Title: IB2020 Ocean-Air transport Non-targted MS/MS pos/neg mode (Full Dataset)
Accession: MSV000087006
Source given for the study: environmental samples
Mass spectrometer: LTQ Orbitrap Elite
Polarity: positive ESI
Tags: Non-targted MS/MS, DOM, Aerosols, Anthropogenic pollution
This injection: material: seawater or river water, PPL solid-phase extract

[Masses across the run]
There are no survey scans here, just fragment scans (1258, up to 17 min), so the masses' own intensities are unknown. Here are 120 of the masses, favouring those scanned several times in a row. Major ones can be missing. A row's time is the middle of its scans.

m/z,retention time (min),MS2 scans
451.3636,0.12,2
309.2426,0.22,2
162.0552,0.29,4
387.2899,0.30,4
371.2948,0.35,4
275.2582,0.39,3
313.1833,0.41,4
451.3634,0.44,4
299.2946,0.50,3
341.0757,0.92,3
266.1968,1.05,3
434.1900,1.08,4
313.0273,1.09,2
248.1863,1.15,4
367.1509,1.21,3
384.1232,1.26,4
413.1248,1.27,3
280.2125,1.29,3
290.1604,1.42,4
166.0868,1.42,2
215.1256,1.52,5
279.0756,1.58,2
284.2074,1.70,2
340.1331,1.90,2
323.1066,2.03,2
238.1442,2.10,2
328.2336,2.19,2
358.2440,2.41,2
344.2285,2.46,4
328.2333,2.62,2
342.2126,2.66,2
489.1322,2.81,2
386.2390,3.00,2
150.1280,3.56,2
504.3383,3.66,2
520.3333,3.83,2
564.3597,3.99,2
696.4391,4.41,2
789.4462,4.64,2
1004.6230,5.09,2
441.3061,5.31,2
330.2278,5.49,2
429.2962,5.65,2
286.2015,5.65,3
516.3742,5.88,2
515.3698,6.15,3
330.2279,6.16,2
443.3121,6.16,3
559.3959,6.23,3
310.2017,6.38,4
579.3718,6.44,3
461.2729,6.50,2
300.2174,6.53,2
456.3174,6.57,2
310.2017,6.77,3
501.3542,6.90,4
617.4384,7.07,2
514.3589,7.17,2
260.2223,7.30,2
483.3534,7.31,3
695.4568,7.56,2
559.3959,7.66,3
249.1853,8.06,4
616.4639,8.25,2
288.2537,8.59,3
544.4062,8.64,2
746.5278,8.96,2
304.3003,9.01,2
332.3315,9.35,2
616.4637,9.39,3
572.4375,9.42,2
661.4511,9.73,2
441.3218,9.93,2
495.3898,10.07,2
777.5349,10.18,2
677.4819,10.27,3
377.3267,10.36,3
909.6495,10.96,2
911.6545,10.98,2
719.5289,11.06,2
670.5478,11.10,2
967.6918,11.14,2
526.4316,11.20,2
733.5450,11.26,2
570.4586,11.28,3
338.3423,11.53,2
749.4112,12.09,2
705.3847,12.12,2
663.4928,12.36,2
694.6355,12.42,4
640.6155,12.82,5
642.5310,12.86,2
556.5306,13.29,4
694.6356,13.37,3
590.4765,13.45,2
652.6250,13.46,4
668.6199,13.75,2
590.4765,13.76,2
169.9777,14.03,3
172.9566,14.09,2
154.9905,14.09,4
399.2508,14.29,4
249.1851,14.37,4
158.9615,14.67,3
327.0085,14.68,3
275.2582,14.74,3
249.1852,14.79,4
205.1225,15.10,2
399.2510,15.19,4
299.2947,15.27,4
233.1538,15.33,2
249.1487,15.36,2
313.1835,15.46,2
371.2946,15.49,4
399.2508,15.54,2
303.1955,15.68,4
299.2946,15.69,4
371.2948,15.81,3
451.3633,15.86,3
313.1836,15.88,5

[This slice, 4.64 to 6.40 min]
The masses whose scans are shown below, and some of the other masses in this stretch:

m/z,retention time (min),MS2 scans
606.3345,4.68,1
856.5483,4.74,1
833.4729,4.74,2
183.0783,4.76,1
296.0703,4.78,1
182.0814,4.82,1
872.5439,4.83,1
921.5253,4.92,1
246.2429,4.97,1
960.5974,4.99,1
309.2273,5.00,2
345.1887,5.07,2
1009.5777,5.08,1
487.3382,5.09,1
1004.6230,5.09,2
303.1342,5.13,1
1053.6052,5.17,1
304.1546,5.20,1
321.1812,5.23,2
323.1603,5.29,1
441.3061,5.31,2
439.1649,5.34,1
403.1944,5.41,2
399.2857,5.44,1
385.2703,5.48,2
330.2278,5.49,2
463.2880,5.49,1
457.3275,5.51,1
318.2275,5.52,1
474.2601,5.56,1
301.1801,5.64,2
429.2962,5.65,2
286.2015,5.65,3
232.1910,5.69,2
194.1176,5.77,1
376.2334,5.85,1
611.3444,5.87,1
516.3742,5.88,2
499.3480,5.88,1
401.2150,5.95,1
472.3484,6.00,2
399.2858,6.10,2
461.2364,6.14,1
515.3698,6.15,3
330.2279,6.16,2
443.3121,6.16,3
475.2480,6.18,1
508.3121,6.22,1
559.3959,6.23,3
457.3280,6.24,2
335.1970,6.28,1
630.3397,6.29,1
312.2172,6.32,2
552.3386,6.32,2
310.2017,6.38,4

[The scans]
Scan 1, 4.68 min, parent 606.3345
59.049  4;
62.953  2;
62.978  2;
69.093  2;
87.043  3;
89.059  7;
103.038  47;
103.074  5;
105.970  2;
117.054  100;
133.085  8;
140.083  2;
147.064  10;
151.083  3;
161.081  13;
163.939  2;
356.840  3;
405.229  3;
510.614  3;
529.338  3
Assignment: [M+NH4]+ of C25H48O15, probably COC(=O)COCCOCCOCCOCCOCCOCCOCCOCCOCCOCCOCC(=O)O. (p = 0.70). Likely class: Carboxylic acids and derivatives.
Possible structures for C25H48O15 [M+NH4]+ (probability): COC(=O)COCCOCCOCCOCCOCCOCCOCCOCCOCCOCCOCC(=O)O (70%) | something else (30%)
Annotated peaks: 59.049 = C3H7O+ | 89.059 = C4H9O2+ | 103.038 = C4H7O3+ | 103.074 = C5H11O2+ | 117.054 = C5H9O3+ | 133.085 = C6H13O3+ | 147.064 = C6H11O4+ | 161.081 = C7H13O4+

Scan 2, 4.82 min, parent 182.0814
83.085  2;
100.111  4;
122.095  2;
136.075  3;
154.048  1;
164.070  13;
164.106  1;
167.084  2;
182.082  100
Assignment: Ion C9H12NO3+, likely [M+H]+ of C9H11NO3; structure open. (p = 0.92).
Possible structures for C9H11NO3 [M+H]+ (probability): CC1=C(C=O)C(=O)N2CCCC12O (13%) | CC12CCC(O1)C1C(=O)NC(=O)C12 (4%) | something else (83%)
Annotated peaks: 83.085 = C6H11+ (C3HNO3 lost) | 136.075 = C8H10NO+ (CH2O2 lost) | 164.070 = C9H10NO2+ (H2O lost) | 182.082 = C9H12NO3+ (precursor)

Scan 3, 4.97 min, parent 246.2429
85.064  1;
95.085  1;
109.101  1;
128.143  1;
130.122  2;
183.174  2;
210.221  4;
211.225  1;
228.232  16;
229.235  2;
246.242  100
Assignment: Ion C14H32NO2+, likely [M+H]+ of C14H31NO2; structure open. (p = 0.91).
Annotated peaks: 85.064 = C5H9O+ | 95.085 = C7H11+ | 109.101 = C8H13+ | 128.143 = C8H18N+ | 130.122 = C7H16NO+ | 183.174 = C12H23O+ | 210.221 = C14H28N+ (2 H2O lost) | 228.232 = C14H30NO+ (H2O lost) | 246.242 = C14H32NO2+ (precursor)

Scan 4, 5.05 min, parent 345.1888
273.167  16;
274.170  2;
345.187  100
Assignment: Ion C15H30NaO7+, likely [M+Na]+ of C15H30O7; structure open. (p = 0.99).
Possible structures for C15H30O7 [M+Na]+ (probability): CCCCOCCOCCOCCOCCOCCC(=O)O (49%) | something else (51%)
Annotated peaks: 273.167 = C12H26NaO5+ (C3H4O2 lost) | 345.187 = C15H30NaO7+ (precursor)

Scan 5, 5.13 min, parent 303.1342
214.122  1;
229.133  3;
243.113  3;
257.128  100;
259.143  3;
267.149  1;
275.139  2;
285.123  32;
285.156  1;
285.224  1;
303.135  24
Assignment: Ion C16H19N2O4+, likely [M+H]+ of C16H18N2O4; structure open. (p = 0.93).
Possible structures for C16H18N2O4 [M+H]+ (probability): C=CC1=C(C)C(=CC2=C(C)C(CCC(=O)O)C(=O)N2)NC1=O (10%) | CCC1=C(C)C(=O)NC1=CC1=NC(=O)C(CCC(=O)O)=C1C (in silico) (7%) | something else (83%)
Annotated peaks: 257.128 = C15H17N2O2+ (CH2O2 lost) | 285.123 = C16H17N2O3+ (H2O lost) | 303.135 = C16H19N2O4+ (precursor)

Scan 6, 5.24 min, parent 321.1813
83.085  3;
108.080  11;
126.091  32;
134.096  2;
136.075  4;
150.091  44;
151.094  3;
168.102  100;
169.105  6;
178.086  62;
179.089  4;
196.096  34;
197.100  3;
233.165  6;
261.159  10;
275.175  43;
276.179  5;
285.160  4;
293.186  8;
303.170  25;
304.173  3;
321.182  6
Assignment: Ion C17H25N2O4+, likely [M+H]+ of C17H24N2O4; structure open. (p = 0.92).
Annotated peaks: 108.080 = C7H10N+ | 126.091 = C7H12NO+ | 150.091 = C9H12NO+ | 168.102 = C9H14NO2+ | 178.086 = C10H12NO2+ | 196.096 = C10H14NO3+ | 233.165 = C14H21N2O+ (C3H4O3 lost) | 261.159 = C15H21N2O2+ (C2H4O2 lost) | 275.175 = C16H23N2O2+ (CH2O2 lost) | 285.160 = C17H21N2O2+ (2 H2O lost) | 293.186 = C16H25N2O3+ (CO lost) | 303.170 = C17H23N2O3+ (H2O lost) | 321.182 = C17H25N2O4+ (precursor)

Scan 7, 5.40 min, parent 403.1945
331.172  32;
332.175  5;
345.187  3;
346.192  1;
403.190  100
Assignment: Ion C17H32NaO9+, likely [M+Na]+ of C17H32O9; structure open. (p = 0.83). Likely class: Carboxylic acids and derivatives.
Possible structures for C17H32O9 [M+Na]+ (probability): C=CCOCCOCCOCCOCCOCCOCCOCC(=O)O (21%) | C=COCCOCCOCCOCCOCCOCCOCCC(=O)O (13%) | C=CC(=O)OCCOCCOCCOCCOCCOCCOCCO (4%) | something else (62%)
Annotated peaks: 331.172 = C14H28NaO7+ (C3H4O2 lost) | 345.187 = C15H30NaO7+ (C2H2O2 lost) | 403.190 = C17H32NaO9+ (precursor)

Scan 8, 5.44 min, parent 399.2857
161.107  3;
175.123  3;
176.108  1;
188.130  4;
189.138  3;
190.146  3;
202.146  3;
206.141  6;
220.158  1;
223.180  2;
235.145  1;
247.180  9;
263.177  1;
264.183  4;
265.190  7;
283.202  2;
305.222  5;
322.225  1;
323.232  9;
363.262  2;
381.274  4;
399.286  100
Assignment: Neutral losses: H2O to 381.274, 2 H2O to 363.262. Ranked ion formulas (unconfirmed): C21H39N2O5+ 0.89. If right, neutral C21H38N2O5, [M+H]+. Assuming C21H39N2O5+: peaks explained: 381.274 C21H37N2O4+, 363.262 C21H35N2O3+, 323.232 C18H31N2O3+, 305.222 C18H29N2O2+, 283.202 C15H27N2O3+, 265.190 C15H25N2O2+, 223.180 C13H23N2O+, 189.138 C12H17N2+, 175.123 C11H15N2+, 161.107 C10H13N2+.

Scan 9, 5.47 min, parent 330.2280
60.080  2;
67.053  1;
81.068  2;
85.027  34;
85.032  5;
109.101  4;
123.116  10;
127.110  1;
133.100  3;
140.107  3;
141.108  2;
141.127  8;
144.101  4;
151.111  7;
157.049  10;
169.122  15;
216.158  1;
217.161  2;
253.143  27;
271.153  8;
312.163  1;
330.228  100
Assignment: Composition C17H32NO5+; not identified further. (p = 1.00). Likely class: Fatty Acyls.
Annotated peaks: 109.101 = C8H13+ | 123.116 = C9H15+ | 133.100 = C10H13+ | 140.107 = C8H14NO+ | 141.127 = C9H17O+ | 144.101 = C7H14NO2+ | 151.111 = C10H15O+ | 157.049 = C7H9O4+ | 169.122 = C10H17O2+ | 253.143 = C14H21O4+ | 271.153 = C14H23O5+ (C3H9N lost) | 330.228 = C17H32NO5+ (precursor)

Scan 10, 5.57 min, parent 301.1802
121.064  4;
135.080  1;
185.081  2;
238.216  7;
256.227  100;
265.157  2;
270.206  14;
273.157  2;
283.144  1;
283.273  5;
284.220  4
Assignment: Composition C19H25O3+; not identified further. A better scan would help confirm this.

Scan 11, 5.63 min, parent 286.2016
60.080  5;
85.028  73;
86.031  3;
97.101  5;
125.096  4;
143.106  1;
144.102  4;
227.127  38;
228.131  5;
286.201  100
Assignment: Composition C15H28NO4+; not identified further. (p = 1.00). Likely class: Fatty Acyls.
Annotated peaks: 60.080 = C3H10N+ | 85.028 = C4H5O2+ | 97.101 = C7H13+ | 125.096 = C8H13O+ | 144.102 = C7H14NO2+ | 227.127 = C12H19O4+ (C3H9N lost) | 286.201 = C15H28NO4+ (precursor)

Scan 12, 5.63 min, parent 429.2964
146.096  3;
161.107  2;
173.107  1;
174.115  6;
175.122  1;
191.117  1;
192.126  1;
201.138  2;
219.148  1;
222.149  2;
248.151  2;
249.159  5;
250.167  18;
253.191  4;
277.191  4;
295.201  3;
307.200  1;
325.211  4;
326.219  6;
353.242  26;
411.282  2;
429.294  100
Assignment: Ion formula probably C22H41N2O6+. (p = 0.56).
Annotated peaks: 146.096 = C10H12N+ | 161.107 = C10H13N2+ | 173.107 = C11H13N2+ | 174.115 = C11H14N2+• | 175.122 = C11H15N2+ | 191.117 = C11H15N2O+ | 201.138 = C13H17N2+ | 219.148 = C13H19N2O+ | 222.149 = C13H20NO2+ | 250.167 = C14H22N2O2+• | 253.191 = C14H25N2O2+ | 295.201 = C16H27N2O3+ | 325.211 = C17H29N2O4+ | 326.219 = C17H30N2O4+• | 353.242 = C19H33N2O4+ (C3H8O2 lost) | 411.282 = C22H39N2O5+ (H2O lost) | 429.294 = C22H41N2O6+ (precursor)

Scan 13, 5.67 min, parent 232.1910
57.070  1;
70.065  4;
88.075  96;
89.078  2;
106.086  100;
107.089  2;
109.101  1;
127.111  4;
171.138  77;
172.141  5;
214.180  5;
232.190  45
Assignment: [M+H]+ of C12H25NO3, probably N,N-bis(2-hydroxyethyl)octanamide, CCCCCCCC(=O)N(CCO)CCO. (p = 0.78). Likely class: Fatty Acyls.
Possible structures for C12H25NO3 [M+H]+ (probability): N,N-bis(2-hydroxyethyl)octanamide, CCCCCCCC(=O)N(CCO)CCO (78%) | something else (22%)
Annotated peaks: 70.065 = C4H8N+ | 88.075 = C4H10NO+ | 106.086 = C4H12NO2+ | 127.111 = C8H15O+ | 171.138 = C10H19O2+ (C2H7NO lost) | 214.180 = C12H24NO2+ (H2O lost) | 232.190 = C12H26NO3+ (precursor)

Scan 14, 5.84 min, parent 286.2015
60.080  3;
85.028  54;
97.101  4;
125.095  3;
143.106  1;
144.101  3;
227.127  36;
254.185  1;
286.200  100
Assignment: Composition C15H28NO4+; not identified further. (p = 1.00). Likely class: Fatty Acyls.
Annotated peaks: 60.080 = C3H10N+ | 85.028 = C4H5O2+ | 97.101 = C7H13+ | 125.095 = C8H13O+ | 144.101 = C7H14NO2+ | 227.127 = C12H19O4+ (C3H9N lost) | 286.200 = C15H28NO4+ (precursor)

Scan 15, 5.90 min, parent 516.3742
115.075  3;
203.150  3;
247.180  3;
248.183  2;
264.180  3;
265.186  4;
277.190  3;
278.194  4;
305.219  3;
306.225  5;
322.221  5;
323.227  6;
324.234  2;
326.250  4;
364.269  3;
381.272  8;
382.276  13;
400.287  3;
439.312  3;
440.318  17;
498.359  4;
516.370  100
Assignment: Composition C24H54NO10+; not identified further. A better scan would help confirm this.

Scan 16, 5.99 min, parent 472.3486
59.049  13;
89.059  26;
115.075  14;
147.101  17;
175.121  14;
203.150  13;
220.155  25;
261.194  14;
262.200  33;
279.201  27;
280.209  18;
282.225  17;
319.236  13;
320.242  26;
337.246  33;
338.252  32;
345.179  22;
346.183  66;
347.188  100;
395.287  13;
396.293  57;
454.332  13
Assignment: By mass alone: 147.101 C7H15O3+, 115.075 C6H11O2+, 89.059 C4H9O2+, 59.049 C3H7O+. Possible markers: 89.059 (polyethylene glycol unit).

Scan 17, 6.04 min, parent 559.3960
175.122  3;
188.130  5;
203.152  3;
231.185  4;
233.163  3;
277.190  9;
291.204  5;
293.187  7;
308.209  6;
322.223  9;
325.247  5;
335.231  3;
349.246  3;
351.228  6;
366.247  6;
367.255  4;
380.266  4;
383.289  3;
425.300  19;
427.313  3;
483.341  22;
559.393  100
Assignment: Unassigned.

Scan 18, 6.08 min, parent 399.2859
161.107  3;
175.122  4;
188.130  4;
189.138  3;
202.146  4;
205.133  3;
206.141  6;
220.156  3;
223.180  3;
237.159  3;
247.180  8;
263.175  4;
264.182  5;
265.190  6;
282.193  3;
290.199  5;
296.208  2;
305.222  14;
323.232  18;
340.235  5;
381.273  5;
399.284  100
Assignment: Neutral losses: H2O to 381.273. Ranked ion formulas (unconfirmed): C21H39N2O5+ 0.86. If right, neutral C21H38N2O5, [M+H]+. Assuming C21H39N2O5+: assigned product ions: 381.273 C21H37N2O4+, 323.232 C18H31N2O3+, 305.222 C18H29N2O2+, 265.190 C15H25N2O2+, 237.159 C13H21N2O2+, 223.180 C13H23N2O+, 205.133 C12H17N2O+, 189.138 C12H17N2+, 175.122 C11H15N2+, 161.107 C10H13N2+.

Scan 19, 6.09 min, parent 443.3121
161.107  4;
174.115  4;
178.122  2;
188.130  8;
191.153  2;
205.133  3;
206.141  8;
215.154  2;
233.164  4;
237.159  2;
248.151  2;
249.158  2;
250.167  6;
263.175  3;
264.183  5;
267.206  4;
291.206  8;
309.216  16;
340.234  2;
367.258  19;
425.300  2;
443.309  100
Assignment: Neutral losses: H2O to 425.300. By mass alone: 161.107 C10H13N2+.

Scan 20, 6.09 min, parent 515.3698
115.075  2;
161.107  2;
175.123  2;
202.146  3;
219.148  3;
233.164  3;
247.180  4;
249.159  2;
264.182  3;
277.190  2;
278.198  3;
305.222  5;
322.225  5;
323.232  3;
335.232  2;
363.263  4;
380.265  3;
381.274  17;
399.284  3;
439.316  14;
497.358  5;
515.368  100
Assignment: Ranked ion formulas (unconfirmed): C27H51N2O7+ 0.69. If right, neutral C27H50N2O7, [M+H]+. Assuming C27H51N2O7+: assigned product ions: 497.358 C27H49N2O6+, 439.316 C24H43N2O5+, 399.284 C21H39N2O5+, 381.274 C21H37N2O4+, 323.232 C18H31N2O3+, 277.190 C16H25N2O2+, 249.159 C14H21N2O2+, 247.180 C15H23N2O+, 233.164 C14H21N2O+, 219.148 C13H19N2O+, 175.123 C11H15N2+, 161.107 C10H13N2+, 115.075 C6H11O2+.

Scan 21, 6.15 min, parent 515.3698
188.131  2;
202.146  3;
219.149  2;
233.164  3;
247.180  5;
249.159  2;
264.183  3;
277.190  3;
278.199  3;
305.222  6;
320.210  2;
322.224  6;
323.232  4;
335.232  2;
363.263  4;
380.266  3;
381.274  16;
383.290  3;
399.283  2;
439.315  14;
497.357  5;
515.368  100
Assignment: Neutral losses: H2O to 497.357.

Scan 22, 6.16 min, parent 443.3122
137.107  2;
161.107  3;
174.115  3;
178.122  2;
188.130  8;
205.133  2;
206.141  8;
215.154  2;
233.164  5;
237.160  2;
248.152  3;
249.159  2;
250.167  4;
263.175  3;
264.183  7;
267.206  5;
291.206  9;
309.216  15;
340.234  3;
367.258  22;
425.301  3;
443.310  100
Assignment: Neutral losses: H2O to 425.301. By mass alone: 161.107 C10H13N2+, 137.107 C8H13N2+.

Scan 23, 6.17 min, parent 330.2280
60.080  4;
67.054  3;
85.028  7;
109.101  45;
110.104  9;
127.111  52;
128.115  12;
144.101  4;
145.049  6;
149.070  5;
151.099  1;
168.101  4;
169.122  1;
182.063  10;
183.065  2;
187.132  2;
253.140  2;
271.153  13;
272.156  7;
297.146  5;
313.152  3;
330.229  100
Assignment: Neutral losses: C3H9N to 271.153. By mass alone: 144.101 C7H14NO2+, 127.111 C8H15O+, 109.101 C8H13+, 85.028 C4H5O2+, 67.054 C5H7+, 60.080 C3H10N+. Ranked ion formulas (unconfirmed): C17H32NO5+ 0.22.

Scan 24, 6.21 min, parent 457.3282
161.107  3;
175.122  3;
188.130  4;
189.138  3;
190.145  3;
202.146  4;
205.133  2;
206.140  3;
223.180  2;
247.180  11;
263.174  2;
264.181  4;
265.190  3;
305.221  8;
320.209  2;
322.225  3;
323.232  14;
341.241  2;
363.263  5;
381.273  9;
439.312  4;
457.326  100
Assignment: Ion formula probably C24H45N2O6+. (p = 0.56).
Annotated peaks: 161.107 = C10H13N2+ | 175.122 = C11H15N2+ | 188.130 = C12H16N2+• | 189.138 = C12H17N2+ | 190.145 = C12H18N2+• | 202.146 = C13H18N2+• | 205.133 = C12H17N2O+ | 206.140 = C12H18N2O+• | 223.180 = C13H23N2O+ | 247.180 = C15H23N2O+ | 264.181 = C15H24N2O2+• | 265.190 = C15H25N2O2+ | 322.225 = C18H30N2O3+• | 323.232 = C18H31N2O3+ | 341.241 = C18H33N2O4+ | 363.263 = C21H35N2O3+ | 381.273 = C21H37N2O4+ (C3H8O2 lost) | 457.326 = C24H45N2O6+ (precursor)

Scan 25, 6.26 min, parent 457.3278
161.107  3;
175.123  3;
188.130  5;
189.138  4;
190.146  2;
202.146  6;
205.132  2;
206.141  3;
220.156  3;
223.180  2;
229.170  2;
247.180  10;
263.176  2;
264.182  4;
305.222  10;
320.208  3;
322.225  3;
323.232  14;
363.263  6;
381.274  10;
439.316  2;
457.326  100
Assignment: Ion formula probably C24H45N2O6+. (p = 0.56).
Annotated peaks: 161.107 = C10H13N2+ | 175.123 = C11H15N2+ | 188.130 = C12H16N2+• | 189.138 = C12H17N2+ | 190.146 = C12H18N2+• | 202.146 = C13H18N2+• | 205.132 = C12H17N2O+ | 206.141 = C12H18N2O+• | 220.156 = C13H20N2O+• | 223.180 = C13H23N2O+ | 229.170 = C15H21N2+ | 247.180 = C15H23N2O+ | 264.182 = C15H24N2O2+• | 322.225 = C18H30N2O3+• | 323.232 = C18H31N2O3+ | 363.263 = C21H35N2O3+ | 381.274 = C21H37N2O4+ (C3H8O2 lost) | 439.316 = C24H43N2O5+ (H2O lost) | 457.326 = C24H45N2O6+ (precursor)

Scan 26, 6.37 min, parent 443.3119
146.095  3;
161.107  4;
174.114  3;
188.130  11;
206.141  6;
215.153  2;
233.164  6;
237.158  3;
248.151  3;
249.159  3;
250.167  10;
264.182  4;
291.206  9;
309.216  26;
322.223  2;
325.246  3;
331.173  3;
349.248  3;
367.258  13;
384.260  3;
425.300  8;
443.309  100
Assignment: Neutral losses: H2O to 425.300. Ranked ion formulas (unconfirmed): C23H43N2O6+ 0.87. If right, neutral C23H42N2O6, [M+H]+. Assuming C23H43N2O6+: peaks explained: 425.300 C23H41N2O5+, 367.258 C20H35N2O4+, 349.248 C20H33N2O3+, 325.246 C18H33N2O3+, 309.216 C17H29N2O3+, 237.158 C13H21N2O2+, 233.164 C14H21N2O+, 215.153 C14H19N2+, 161.107 C10H13N2+, 146.095 C10H12N+.

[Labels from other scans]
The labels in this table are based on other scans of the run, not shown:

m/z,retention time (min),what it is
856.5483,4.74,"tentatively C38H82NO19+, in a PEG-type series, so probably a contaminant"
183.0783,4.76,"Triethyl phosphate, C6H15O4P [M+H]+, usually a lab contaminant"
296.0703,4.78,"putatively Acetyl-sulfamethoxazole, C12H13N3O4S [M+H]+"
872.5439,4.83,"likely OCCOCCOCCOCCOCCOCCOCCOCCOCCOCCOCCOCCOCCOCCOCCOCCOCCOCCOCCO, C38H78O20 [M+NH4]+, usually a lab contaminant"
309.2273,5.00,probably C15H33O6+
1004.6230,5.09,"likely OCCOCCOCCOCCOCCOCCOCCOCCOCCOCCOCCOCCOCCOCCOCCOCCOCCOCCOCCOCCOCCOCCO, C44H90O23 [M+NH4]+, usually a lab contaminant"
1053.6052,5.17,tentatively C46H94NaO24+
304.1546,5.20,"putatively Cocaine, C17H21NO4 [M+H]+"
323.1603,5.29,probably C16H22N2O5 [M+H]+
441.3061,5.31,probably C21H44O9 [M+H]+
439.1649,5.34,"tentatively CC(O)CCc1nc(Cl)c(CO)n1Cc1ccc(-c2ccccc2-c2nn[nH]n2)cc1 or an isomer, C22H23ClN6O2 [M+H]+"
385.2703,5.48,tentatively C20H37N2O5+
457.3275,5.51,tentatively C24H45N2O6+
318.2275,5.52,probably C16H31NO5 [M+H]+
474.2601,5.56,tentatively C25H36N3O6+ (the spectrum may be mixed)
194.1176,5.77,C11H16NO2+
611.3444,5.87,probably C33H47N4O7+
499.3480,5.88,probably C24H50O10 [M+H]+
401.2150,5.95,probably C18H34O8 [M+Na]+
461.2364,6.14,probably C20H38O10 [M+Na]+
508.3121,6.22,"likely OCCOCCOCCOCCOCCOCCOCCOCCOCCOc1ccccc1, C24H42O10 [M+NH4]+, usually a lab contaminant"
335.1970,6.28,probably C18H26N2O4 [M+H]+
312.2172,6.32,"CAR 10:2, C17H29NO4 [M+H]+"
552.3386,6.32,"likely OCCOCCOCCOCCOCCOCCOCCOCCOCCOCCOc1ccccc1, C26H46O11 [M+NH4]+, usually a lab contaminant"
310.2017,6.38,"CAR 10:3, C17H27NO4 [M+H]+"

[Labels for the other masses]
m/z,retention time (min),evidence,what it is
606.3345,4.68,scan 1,"likely COC(=O)COCCOCCOCCOCCOCCOCCOCCOCCOCCOCCOCC(=O)O, C25H48O15 [M+NH4]+, usually a lab contaminant"
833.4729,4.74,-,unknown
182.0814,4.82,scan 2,probably C9H11NO3 [M+H]+
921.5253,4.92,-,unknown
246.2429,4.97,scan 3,probably C14H31NO2 [M+H]+
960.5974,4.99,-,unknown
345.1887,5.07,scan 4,probably C15H30O7 [M+Na]+
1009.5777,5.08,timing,"probably [M+Na]+ of the molecule that gives 1004.6230 (C44H90O23), usually a lab contaminant"
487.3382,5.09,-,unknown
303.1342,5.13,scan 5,probably C16H18N2O4 [M+H]+
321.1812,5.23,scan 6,probably C17H24N2O4 [M+H]+
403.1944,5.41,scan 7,probably C17H32O9 [M+Na]+
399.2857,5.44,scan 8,unknown
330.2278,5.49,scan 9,C17H32NO5+
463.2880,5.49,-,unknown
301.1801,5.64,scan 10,probably C19H25O3+
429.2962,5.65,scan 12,tentatively C22H41N2O6+
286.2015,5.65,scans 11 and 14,C15H28NO4+
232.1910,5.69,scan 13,"likely N,N-bis(2-hydroxyethyl)octanamide, C12H25NO3 [M+H]+, usually a lab contaminant"
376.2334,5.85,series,"probably a PEG-type polymer or detergent, in a series with steps of C2H4O"
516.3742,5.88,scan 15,probably C24H54NO10+
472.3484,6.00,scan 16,unknown
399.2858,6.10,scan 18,unknown
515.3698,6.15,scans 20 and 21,unknown
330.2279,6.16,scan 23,unknown
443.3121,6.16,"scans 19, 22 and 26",unknown
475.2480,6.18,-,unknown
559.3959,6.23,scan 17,unknown
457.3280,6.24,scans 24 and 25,tentatively C24H45N2O6+
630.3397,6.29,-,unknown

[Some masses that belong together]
- At 5.09 min, 2 masses probably come from one molecule, likely OCCOCCOCCOCCOCCOCCOCCOCCOCCOCCOCCOCCOCCOCCOCCOCCOCCOCCOCCOCCOCCOCCO (C44H90O23), usually a lab contaminant: 1004.6230 [M+NH4]+ and 1009.5777 [M+Na]+.